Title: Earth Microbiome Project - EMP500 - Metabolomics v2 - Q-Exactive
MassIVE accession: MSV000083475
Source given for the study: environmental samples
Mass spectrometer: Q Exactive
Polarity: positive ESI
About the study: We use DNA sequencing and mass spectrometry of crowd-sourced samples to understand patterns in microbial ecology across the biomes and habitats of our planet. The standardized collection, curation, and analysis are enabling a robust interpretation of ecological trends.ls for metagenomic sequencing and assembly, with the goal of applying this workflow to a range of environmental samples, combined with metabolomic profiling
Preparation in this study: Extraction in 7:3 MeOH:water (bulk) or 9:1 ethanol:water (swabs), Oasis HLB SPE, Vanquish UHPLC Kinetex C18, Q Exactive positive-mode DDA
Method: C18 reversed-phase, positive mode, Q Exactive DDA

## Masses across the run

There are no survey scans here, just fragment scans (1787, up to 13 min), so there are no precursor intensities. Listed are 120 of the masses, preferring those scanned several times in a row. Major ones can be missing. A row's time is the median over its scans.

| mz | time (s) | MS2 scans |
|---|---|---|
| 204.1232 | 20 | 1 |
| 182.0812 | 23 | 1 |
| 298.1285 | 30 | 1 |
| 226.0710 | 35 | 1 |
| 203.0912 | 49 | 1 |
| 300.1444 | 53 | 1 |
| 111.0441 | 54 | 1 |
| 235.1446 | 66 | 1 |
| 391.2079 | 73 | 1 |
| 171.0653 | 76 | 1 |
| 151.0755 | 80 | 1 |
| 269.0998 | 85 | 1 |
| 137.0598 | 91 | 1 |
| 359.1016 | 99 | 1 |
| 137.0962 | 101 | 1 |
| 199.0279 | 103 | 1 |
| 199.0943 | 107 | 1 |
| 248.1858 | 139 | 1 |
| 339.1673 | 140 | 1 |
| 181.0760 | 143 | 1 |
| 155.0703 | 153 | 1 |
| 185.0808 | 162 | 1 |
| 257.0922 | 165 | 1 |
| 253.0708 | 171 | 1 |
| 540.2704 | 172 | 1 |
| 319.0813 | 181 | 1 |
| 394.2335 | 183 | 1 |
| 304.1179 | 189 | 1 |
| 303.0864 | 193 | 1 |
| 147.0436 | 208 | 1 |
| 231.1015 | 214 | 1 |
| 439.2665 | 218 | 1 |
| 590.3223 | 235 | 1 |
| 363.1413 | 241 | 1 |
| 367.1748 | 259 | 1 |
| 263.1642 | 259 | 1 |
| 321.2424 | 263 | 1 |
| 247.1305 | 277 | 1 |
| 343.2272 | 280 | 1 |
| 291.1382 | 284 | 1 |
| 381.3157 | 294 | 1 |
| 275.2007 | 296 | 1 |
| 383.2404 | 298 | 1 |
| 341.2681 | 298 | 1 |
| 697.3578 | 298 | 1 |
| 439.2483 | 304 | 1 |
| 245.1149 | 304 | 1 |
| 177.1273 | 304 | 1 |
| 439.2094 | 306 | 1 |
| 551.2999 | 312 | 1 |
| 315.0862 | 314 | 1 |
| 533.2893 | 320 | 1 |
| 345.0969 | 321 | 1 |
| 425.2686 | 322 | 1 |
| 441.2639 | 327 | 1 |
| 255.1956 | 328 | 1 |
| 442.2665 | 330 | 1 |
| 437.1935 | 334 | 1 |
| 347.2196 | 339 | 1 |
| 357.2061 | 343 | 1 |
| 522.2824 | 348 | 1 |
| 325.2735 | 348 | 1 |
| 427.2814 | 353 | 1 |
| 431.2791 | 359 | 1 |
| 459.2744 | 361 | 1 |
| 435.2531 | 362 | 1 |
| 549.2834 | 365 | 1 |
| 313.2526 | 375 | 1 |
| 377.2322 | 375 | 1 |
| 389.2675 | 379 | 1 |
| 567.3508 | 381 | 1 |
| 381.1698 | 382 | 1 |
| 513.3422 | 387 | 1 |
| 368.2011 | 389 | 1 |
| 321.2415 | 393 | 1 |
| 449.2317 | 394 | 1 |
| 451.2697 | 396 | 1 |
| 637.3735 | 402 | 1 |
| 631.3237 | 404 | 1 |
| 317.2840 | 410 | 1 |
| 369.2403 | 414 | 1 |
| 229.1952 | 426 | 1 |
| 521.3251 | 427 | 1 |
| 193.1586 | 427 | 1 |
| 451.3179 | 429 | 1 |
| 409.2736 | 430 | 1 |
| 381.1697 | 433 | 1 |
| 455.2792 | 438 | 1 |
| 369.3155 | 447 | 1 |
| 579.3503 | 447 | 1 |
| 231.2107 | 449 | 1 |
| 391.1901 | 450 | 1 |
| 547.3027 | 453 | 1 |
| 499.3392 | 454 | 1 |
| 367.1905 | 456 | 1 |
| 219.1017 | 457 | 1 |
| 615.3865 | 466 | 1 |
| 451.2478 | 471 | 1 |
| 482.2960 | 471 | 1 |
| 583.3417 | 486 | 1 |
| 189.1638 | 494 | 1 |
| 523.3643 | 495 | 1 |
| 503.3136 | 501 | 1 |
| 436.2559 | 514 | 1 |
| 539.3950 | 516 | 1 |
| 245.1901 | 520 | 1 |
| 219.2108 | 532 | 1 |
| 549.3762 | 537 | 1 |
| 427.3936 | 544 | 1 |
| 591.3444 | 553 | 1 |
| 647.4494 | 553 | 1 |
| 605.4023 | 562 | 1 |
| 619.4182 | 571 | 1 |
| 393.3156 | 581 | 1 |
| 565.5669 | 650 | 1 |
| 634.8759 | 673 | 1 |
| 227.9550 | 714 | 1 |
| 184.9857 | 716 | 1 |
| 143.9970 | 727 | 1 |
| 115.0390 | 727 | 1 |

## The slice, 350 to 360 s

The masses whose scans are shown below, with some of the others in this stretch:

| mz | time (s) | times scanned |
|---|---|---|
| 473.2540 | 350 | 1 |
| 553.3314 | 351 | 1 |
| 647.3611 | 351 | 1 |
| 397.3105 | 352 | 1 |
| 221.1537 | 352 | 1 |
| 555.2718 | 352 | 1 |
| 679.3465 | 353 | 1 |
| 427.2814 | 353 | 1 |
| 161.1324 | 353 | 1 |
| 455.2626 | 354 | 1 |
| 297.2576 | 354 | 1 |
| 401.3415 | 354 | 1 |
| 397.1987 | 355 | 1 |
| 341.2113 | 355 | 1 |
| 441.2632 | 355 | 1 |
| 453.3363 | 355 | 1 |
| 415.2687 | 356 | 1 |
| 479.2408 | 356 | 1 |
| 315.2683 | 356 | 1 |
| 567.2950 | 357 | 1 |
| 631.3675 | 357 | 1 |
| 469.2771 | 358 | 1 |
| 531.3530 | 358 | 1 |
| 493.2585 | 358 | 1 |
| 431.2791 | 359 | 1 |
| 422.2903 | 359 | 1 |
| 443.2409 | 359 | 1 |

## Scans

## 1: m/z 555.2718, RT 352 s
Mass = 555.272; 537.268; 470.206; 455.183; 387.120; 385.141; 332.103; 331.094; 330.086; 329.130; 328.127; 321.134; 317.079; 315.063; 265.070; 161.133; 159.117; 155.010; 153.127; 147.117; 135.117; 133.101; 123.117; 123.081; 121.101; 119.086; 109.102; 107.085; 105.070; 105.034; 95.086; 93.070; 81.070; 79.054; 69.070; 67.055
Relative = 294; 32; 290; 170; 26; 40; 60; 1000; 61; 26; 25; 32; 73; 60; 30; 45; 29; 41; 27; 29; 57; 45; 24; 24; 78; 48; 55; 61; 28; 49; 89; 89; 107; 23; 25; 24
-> Low-mass fragments fit 109.102 C8H13+, 107.085 C8H11+, 95.086 C7H11+, 93.070 C7H9+, 81.070 C6H9+. Tentative formulas, best first: C28H44O9P+, score 0.36.

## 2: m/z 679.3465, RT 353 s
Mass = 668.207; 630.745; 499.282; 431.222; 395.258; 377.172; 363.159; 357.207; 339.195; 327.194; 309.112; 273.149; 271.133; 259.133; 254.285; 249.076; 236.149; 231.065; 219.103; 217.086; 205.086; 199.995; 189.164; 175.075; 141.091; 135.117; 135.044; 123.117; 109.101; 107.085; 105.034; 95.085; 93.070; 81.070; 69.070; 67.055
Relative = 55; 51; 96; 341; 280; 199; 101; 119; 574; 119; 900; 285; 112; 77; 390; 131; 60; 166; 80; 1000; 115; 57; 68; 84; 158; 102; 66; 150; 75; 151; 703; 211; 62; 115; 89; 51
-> Low-mass fragments fit 141.091 C8H13O2+, 123.117 C9H15+, 109.101 C8H13+, 107.085 C8H11+, 95.085 C7H11+, 93.070 C7H9+, 81.070 C6H9+, 69.070 C5H9+, 67.055 C5H7+.

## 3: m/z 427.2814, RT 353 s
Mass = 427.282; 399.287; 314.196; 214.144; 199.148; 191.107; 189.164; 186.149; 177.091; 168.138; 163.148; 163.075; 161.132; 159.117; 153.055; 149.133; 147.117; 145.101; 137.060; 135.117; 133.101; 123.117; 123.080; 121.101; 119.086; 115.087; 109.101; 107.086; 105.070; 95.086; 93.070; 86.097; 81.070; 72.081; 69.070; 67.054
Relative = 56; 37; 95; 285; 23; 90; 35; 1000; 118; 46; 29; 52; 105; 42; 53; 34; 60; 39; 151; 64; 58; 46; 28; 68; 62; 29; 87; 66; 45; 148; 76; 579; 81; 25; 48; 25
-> Tentative formulas, best first: C22H39N2O6+, score 0.63. The first would be C22H38N2O6 as [M+H]+. Assuming C22H39N2O6+: fragment formulas: 314.196 C16H28NO5+, 214.144 C11H20NO3+, 191.107 C12H15O2+, 186.149 C10H20NO2+, 177.091 C11H13O2+, 168.138 C10H18NO+, 163.075 C10H11O2+, 161.132 C12H17+, 159.117 C12H15+, 153.055 C8H9O3+, 147.117 C11H15+, 137.060 C8H9O2+, 123.117 C9H15+, 119.086 C9H11+, 109.101 C8H13+, 107.086 C8H11+, 105.070 C8H9+, 95.086 C7H11+, 93.070 C7H9+, 86.097 C5H12N+, 81.070 C6H9+, 69.070 C5H9+.

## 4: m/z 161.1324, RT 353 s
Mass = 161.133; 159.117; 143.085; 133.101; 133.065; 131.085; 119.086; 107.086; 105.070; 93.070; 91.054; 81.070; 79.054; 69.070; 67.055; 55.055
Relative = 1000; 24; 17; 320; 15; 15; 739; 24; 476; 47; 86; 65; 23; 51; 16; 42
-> Composition C12H17+; not identified further. Confidence 0.99.
Peak formulas, by exact mass:
161.133 C12H17+ (precursor)
119.086 C9H11+ loss of C3H6
105.070 C8H9+ loss of C4H8
93.070 C7H9+ loss of C5H8
91.054 C7H7+ loss of C5H10
81.070 C6H9+ loss of C6H8
69.070 C5H9+ loss of C7H8
55.055 C4H7+ loss of C8H10

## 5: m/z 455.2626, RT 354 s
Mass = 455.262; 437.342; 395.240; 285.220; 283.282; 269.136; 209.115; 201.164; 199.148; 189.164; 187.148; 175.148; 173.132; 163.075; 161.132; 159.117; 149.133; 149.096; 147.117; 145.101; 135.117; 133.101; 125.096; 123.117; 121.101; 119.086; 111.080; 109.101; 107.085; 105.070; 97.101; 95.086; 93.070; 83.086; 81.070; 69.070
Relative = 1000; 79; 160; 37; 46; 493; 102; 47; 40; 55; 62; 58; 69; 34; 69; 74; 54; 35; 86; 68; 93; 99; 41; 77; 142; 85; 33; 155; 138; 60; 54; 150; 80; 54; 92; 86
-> Low-mass fragments fit 173.132 C13H17+, 161.132 C12H17+, 159.117 C12H15+, 149.133 C11H17+, 149.096 C10H13O+, 147.117 C11H15+, 145.101 C11H13+, 125.096 C8H13O+, 123.117 C9H15+, 119.086 C9H11+, 111.080 C7H11O+, 109.101 C8H13+, 107.085 C8H11+, 105.070 C8H9+, 97.101 C7H13+, 95.086 C7H11+, 93.070 C7H9+, 83.086 C6H11+, 81.070 C6H9+, 69.070 C5H9+.

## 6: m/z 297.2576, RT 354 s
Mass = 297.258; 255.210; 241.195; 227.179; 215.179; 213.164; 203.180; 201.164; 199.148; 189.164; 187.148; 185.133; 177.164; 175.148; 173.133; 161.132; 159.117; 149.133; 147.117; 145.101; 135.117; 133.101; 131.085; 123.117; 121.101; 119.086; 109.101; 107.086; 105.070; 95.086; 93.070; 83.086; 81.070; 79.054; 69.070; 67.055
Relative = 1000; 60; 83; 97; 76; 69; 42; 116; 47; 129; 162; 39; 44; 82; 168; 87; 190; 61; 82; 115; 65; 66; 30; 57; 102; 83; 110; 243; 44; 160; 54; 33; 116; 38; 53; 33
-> Composition C22H33+; not identified further. Confidence 0.92.
Peak formulas, by exact mass:
297.258 C22H33+ (precursor)
255.210 C19H27+ loss of C3H6
241.195 C18H25+ loss of C4H8
227.179 C17H23+ loss of C5H10
215.179 C16H23+ loss of C6H10
213.164 C16H21+ loss of C6H12
203.180 C15H23+ loss of C7H10
201.164 C15H21+ loss of C7H12
199.148 C15H19+ loss of C7H14
189.164 C14H21+ loss of C8H12
187.148 C14H19+ loss of C8H14
185.133 C14H17+ loss of C8H16
177.164 C13H21+ loss of C9H12
175.148 C13H19+ loss of C9H14
173.133 C13H17+ loss of C9H16
161.132 C12H17+ loss of C10H16
159.117 C12H15+ loss of C10H18
149.133 C11H17+ loss of C11H16
147.117 C11H15+ loss of C11H18
145.101 C11H13+ loss of C11H20
131.085 C10H11+ loss of C12H22
123.117 C9H15+ loss of C13H18
119.086 C9H11+ loss of C13H22
109.101 C8H13+ loss of C14H20
107.086 C8H11+ loss of C14H22
105.070 C8H9+ loss of C14H24
95.086 C7H11+
93.070 C7H9+
83.086 C6H11+
81.070 C6H9+
79.054 C6H7+
69.070 C5H9+
67.055 C5H7+

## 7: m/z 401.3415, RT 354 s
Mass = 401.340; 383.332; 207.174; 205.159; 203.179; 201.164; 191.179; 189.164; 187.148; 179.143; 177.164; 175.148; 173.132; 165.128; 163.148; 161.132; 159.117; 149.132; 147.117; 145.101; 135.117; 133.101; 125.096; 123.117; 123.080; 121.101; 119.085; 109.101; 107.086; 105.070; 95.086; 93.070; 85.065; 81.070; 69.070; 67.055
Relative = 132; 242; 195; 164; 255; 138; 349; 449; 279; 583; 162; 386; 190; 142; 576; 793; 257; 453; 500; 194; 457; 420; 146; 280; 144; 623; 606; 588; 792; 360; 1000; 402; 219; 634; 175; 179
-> Composition C27H45O2+; not identified further. Confidence 1.00.
Peak formulas, by exact mass:
401.340 C27H45O2+ (precursor)
383.332 C27H43O+ loss of H2O
207.174 C14H23O+ loss of C13H22O
205.159 C14H21O+ loss of C13H24O
203.179 C15H23+ loss of C12H22O2
201.164 C15H21+
191.179 C14H23+
189.164 C14H21+
187.148 C14H19+
179.143 C12H19O+
177.164 C13H21+
175.148 C13H19+
173.132 C13H17+
165.128 C11H17O+
163.148 C12H19+
161.132 C12H17+
159.117 C12H15+
149.132 C11H17+
147.117 C11H15+
145.101 C11H13+
125.096 C8H13O+
123.117 C9H15+
123.080 C8H11O+
119.085 C9H11+
109.101 C8H13+
107.086 C8H11+
105.070 C8H9+
95.086 C7H11+
93.070 C7H9+
85.065 C5H9O+
81.070 C6H9+
69.070 C5H9+
67.055 C5H7+

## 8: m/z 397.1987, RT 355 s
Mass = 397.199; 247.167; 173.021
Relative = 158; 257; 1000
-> C22H30NaO5+; most likely C22H30O5 as [M+Na]+. No structure assigned. Confidence 0.87.
Peak formulas, by exact mass:
397.199 C22H30NaO5+ (precursor)
247.167 C14H24NaO2+ loss of C8H6O3
173.021 C8H6NaO3+

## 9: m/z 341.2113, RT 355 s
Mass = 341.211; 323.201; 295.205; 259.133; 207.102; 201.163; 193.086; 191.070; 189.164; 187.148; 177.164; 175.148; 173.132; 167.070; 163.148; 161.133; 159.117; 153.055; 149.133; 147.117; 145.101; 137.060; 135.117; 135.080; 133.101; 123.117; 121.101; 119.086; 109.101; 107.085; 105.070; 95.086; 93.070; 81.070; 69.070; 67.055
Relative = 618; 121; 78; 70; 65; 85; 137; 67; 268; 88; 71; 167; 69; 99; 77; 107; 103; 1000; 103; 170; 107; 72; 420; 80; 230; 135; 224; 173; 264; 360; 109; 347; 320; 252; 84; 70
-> Composition C22H29O3+; not identified further. Confidence 1.00.
Peak formulas, by exact mass:
341.211 C22H29O3+ (precursor)
323.201 C22H27O2+ loss of H2O
295.205 C21H27O+ loss of CH2O2
259.133 C16H19O3+ loss of C6H10
207.102 C12H15O3+ loss of C10H14
201.163 C15H21+ loss of C7H8O3
193.086 C11H13O3+ loss of C11H16
191.070 C11H11O3+ loss of C11H18
189.164 C14H21+ loss of C8H8O3
187.148 C14H19+ loss of C8H10O3
177.164 C13H21+ loss of C9H8O3
175.148 C13H19+ loss of C9H10O3
173.132 C13H17+ loss of C9H12O3
167.070 C9H11O3+ loss of C13H18
163.148 C12H19+ loss of C10H10O3
161.133 C12H17+ loss of C10H12O3
159.117 C12H15+ loss of C10H14O3
153.055 C8H9O3+ loss of C14H20
149.133 C11H17+ loss of C11H12O3
147.117 C11H15+ loss of C11H14O3
145.101 C11H13+ loss of C11H16O3
137.060 C8H9O2+
135.080 C9H11O+
123.117 C9H15+
119.086 C9H11+
109.101 C8H13+
107.085 C8H11+
105.070 C8H9+
95.086 C7H11+
93.070 C7H9+
81.070 C6H9+
69.070 C5H9+
67.055 C5H7+

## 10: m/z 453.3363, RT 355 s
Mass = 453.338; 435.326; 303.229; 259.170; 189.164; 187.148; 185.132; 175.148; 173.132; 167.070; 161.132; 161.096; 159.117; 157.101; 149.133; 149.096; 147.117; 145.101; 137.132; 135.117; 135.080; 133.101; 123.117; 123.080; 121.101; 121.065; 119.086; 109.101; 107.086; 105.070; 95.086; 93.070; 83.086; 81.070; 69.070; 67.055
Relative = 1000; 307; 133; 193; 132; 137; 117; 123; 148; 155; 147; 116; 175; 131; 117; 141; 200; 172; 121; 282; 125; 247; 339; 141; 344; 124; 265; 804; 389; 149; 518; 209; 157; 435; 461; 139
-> Composition C30H45O3+; not identified further. Confidence 1.00. Class: Prenol lipids.
Peak formulas, by exact mass:
453.338 C30H45O3+ (precursor)
435.326 C30H43O2+ loss of H2O
259.170 C17H23O2+ loss of C13H22O
189.164 C14H21+
187.148 C14H19+
185.132 C14H17+
175.148 C13H19+
173.132 C13H17+
167.070 C9H11O3+
161.132 C12H17+
161.096 C11H13O+
159.117 C12H15+
157.101 C12H13+
149.133 C11H17+
149.096 C10H13O+
147.117 C11H15+
145.101 C11H13+
137.132 C10H17+
135.080 C9H11O+
123.117 C9H15+
123.080 C8H11O+
121.065 C8H9O+
119.086 C9H11+
109.101 C8H13+
107.086 C8H11+
105.070 C8H9+
95.086 C7H11+
93.070 C7H9+
83.086 C6H11+
81.070 C6H9+
69.070 C5H9+
67.055 C5H7+

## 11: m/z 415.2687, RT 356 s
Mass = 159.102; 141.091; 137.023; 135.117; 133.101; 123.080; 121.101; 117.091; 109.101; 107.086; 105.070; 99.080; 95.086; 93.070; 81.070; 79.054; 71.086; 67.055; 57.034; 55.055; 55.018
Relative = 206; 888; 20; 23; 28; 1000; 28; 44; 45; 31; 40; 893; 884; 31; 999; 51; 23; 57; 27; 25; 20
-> Tentative formulas, best first: C22H39O7+, score 0.90. The first would be C22H38O7 as [M+H]+. Assuming C22H39O7+: fragment formulas: 159.102 C8H15O3+, 141.091 C8H13O2+, 123.080 C8H11O+, 117.091 C6H13O2+, 109.101 C8H13+, 99.080 C6H11O+, 95.086 C7H11+, 81.070 C6H9+, 79.054 C6H7+, 67.055 C5H7+.

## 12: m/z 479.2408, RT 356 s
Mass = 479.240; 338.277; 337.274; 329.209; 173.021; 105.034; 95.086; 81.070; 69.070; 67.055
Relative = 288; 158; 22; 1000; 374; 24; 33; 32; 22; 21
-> C27H36NaO6+; most likely C27H36O6 as [M+Na]+. No structure assigned. Confidence 0.85.
Peak formulas, by exact mass:
479.240 C27H36NaO6+ (precursor)
329.209 C19H30NaO3+ loss of C8H6O3
173.021 C8H6NaO3+

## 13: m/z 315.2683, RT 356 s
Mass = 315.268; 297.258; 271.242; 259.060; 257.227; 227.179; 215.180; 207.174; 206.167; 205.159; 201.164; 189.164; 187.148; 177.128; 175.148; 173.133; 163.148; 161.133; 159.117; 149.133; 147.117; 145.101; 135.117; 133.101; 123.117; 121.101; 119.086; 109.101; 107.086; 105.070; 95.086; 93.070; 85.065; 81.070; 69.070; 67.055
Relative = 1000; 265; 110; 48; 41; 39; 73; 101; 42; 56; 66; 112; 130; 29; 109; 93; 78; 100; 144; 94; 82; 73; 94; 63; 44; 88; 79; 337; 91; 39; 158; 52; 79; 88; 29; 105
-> Composition C22H35O+; not identified further. Confidence 1.00.
Possible structures (probability):
Ganaxolone, CC(=O)C1CCC2C3CCC4CC(C)(O)CCC4(C)C3CCC12C as [M+H-H2O]+ (22%)
CC(=O)C1CCC2C3CC=C4CC(C)CCC4(C)C3CCC12C as [M+H]+ (19%)
CC(=O)C1CCC2C1(C)CCC1C3(C)CCC(O)CC3CCC12C as [M+H-H2O]+ (7%)
CC=C1CCC2C3CCC4CC(C)(O)CCC4(C)C3CC(O)C12C as [M+H-H2O]+ (7%)
CC(CO)C1CCC2C3CC=C4CC(O)CCC4(C)C3CCC12C as [M+H-H2O]+ (7%)
other (38%)
Peak formulas, by exact mass:
315.268 C22H35O+ (precursor)
297.258 C22H33+ loss of H2O
271.242 C20H31+ loss of C2H4O
257.227 C19H29+ loss of C3H6O
227.179 C17H23+ loss of C5H12O
215.180 C16H23+ loss of C6H12O
207.174 C14H23O+ loss of C8H12
206.167 C14H22O+•
205.159 C14H21O+ loss of C8H14
201.164 C15H21+ loss of C7H14O
189.164 C14H21+ loss of C8H14O
187.148 C14H19+ loss of C8H16O
177.128 C12H17O+ loss of C10H18
175.148 C13H19+ loss of C9H16O
173.133 C13H17+ loss of C9H18O
163.148 C12H19+ loss of C10H16O
161.133 C12H17+ loss of C10H18O
159.117 C12H15+ loss of C10H20O
149.133 C11H17+ loss of C11H18O
147.117 C11H15+ loss of C11H20O
145.101 C11H13+ loss of C11H22O
123.117 C9H15+ loss of C13H20O
119.086 C9H11+ loss of C13H24O
109.101 C8H13+
107.086 C8H11+
105.070 C8H9+
95.086 C7H11+
93.070 C7H9+
85.065 C5H9O+
81.070 C6H9+
69.070 C5H9+
67.055 C5H7+

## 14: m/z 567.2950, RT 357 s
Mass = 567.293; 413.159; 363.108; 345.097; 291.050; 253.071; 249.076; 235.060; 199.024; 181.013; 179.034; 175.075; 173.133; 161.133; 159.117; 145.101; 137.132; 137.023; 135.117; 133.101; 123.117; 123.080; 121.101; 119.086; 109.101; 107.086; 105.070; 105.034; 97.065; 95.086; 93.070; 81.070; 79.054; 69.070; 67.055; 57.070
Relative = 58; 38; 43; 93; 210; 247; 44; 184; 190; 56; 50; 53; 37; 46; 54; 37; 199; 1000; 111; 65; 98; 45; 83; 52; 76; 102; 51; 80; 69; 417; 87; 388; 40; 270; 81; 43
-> C33H43O8+; most likely C33H42O8 as [M+H]+. No structure assigned. Confidence 0.92.
Peak formulas, by exact mass:
567.293 C33H43O8+ (precursor)
363.108 C18H19O8+
345.097 C18H17O7+
291.050 C14H11O7+
253.071 C12H13O6+
249.076 C13H13O5+
235.060 C12H11O5+
199.024 C8H7O6+
181.013 C8H5O5+
179.034 C9H7O4+
175.075 C11H11O2+
161.133 C12H17+
159.117 C12H15+
137.132 C10H17+
137.023 C7H5O3+
123.117 C9H15+
123.080 C8H11O+
119.086 C9H11+
109.101 C8H13+
107.086 C8H11+
105.070 C8H9+
105.034 C7H5O+
97.065 C6H9O+
95.086 C7H11+
93.070 C7H9+
81.070 C6H9+
69.070 C5H9+
67.055 C5H7+
57.070 C4H9+

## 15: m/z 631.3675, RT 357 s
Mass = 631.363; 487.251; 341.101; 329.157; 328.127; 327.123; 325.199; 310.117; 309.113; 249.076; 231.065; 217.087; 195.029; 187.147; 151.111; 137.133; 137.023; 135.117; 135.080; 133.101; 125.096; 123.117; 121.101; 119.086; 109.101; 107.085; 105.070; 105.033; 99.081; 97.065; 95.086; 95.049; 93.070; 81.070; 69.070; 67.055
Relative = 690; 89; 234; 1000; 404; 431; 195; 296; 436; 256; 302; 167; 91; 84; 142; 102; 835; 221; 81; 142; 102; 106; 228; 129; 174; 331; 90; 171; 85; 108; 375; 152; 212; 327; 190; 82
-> Low-mass fragments fit 151.111 C10H15O+, 135.080 C9H11O+, 125.096 C8H13O+, 123.117 C9H15+, 119.086 C9H11+, 109.101 C8H13+, 107.085 C8H11+, 105.070 C8H9+, 99.081 C6H11O+, 97.065 C6H9O+, 95.086 C7H11+, 95.049 C6H7O+, 93.070 C7H9+, 81.070 C6H9+, 69.070 C5H9+.

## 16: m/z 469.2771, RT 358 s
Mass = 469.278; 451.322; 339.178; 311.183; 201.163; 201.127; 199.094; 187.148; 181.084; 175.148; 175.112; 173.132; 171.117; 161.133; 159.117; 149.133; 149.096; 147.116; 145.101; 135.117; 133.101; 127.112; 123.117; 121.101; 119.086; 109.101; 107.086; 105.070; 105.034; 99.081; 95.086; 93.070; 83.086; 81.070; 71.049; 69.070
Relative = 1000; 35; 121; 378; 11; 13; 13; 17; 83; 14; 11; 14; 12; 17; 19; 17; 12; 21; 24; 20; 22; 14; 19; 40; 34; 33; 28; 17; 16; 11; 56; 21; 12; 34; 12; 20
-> Best ion formula, uncertain: C23H42NaO8+. Another ion of the same compound would help confirm this. Confidence 0.80.
Peak formulas, by exact mass:
469.278 C23H42NaO8+ (precursor)
339.178 C16H28NaO6+ loss of C7H14O2
311.183 C15H28NaO5+ loss of C8H14O3
187.148 C14H19+
181.084 C8H14NaO3+
161.133 C12H17+
159.117 C12H15+
149.133 C11H17+
147.116 C11H15+
145.101 C11H13+
123.117 C9H15+
119.086 C9H11+
109.101 C8H13+
107.086 C8H11+
105.070 C8H9+
105.034 C7H5O+
95.086 C7H11+
93.070 C7H9+
81.070 C6H9+
69.070 C5H9+

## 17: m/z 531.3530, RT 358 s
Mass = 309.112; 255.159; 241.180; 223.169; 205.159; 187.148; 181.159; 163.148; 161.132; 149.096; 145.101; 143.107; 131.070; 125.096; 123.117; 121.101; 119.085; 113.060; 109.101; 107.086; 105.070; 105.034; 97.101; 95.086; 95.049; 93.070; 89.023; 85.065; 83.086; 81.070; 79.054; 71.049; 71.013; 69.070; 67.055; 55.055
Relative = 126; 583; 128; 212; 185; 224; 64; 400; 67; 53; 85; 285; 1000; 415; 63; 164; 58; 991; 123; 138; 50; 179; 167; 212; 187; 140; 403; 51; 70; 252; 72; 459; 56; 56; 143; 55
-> C28H51O9+; most likely C28H50O9 as [M+H]+. No structure assigned. Confidence 0.85.
Peak formulas, by exact mass:
255.159 C14H23O4+
241.180 C14H25O3+
223.169 C14H23O2+
205.159 C14H21O+
187.148 C14H19+
181.159 C12H21O+
163.148 C12H19+
161.132 C12H17+
149.096 C10H13O+
145.101 C11H13+
143.107 C8H15O2+
131.070 C6H11O3+
125.096 C8H13O+
123.117 C9H15+
119.085 C9H11+
113.060 C6H9O2+
109.101 C8H13+
107.086 C8H11+
105.070 C8H9+
105.034 C7H5O+
97.101 C7H13+
95.086 C7H11+
95.049 C6H7O+
93.070 C7H9+
89.023 C3H5O3+
85.065 C5H9O+
83.086 C6H11+
81.070 C6H9+
79.054 C6H7+
71.049 C4H7O+
71.013 C3H3O2+
69.070 C5H9+
67.055 C5H7+
55.055 C4H7+

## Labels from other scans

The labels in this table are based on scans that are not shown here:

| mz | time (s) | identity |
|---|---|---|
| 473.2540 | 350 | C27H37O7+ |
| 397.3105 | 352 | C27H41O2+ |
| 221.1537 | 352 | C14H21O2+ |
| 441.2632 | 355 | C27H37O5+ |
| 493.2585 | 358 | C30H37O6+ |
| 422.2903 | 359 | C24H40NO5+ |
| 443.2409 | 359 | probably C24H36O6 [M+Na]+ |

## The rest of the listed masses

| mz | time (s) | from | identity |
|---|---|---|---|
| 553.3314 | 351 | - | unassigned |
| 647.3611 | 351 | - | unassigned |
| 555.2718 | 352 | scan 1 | unassigned |
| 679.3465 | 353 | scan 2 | unassigned |
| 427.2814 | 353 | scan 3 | unassigned |
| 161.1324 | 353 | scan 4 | C12H17+ |
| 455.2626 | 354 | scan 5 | unassigned |
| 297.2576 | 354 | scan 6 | C22H33+ |
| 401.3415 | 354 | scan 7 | C27H45O2+ |
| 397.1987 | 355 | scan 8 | probably C22H30O5 [M+Na]+ |
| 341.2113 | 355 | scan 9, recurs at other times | C22H29O3+ (perhaps background, or a peak's tail) |
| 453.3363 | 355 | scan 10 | C30H45O3+ |
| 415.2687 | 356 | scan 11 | unassigned |
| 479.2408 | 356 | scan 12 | probably C27H36O6 [M+Na]+ |
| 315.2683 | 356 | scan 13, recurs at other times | C22H35O+ (perhaps background, or a peak's tail) |
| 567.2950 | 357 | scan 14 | probably C33H42O8 [M+H]+ |
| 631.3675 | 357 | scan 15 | unassigned |
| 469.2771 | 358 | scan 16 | tentatively C23H42NaO8+ |
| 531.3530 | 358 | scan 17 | probably C28H50O9 [M+H]+ |
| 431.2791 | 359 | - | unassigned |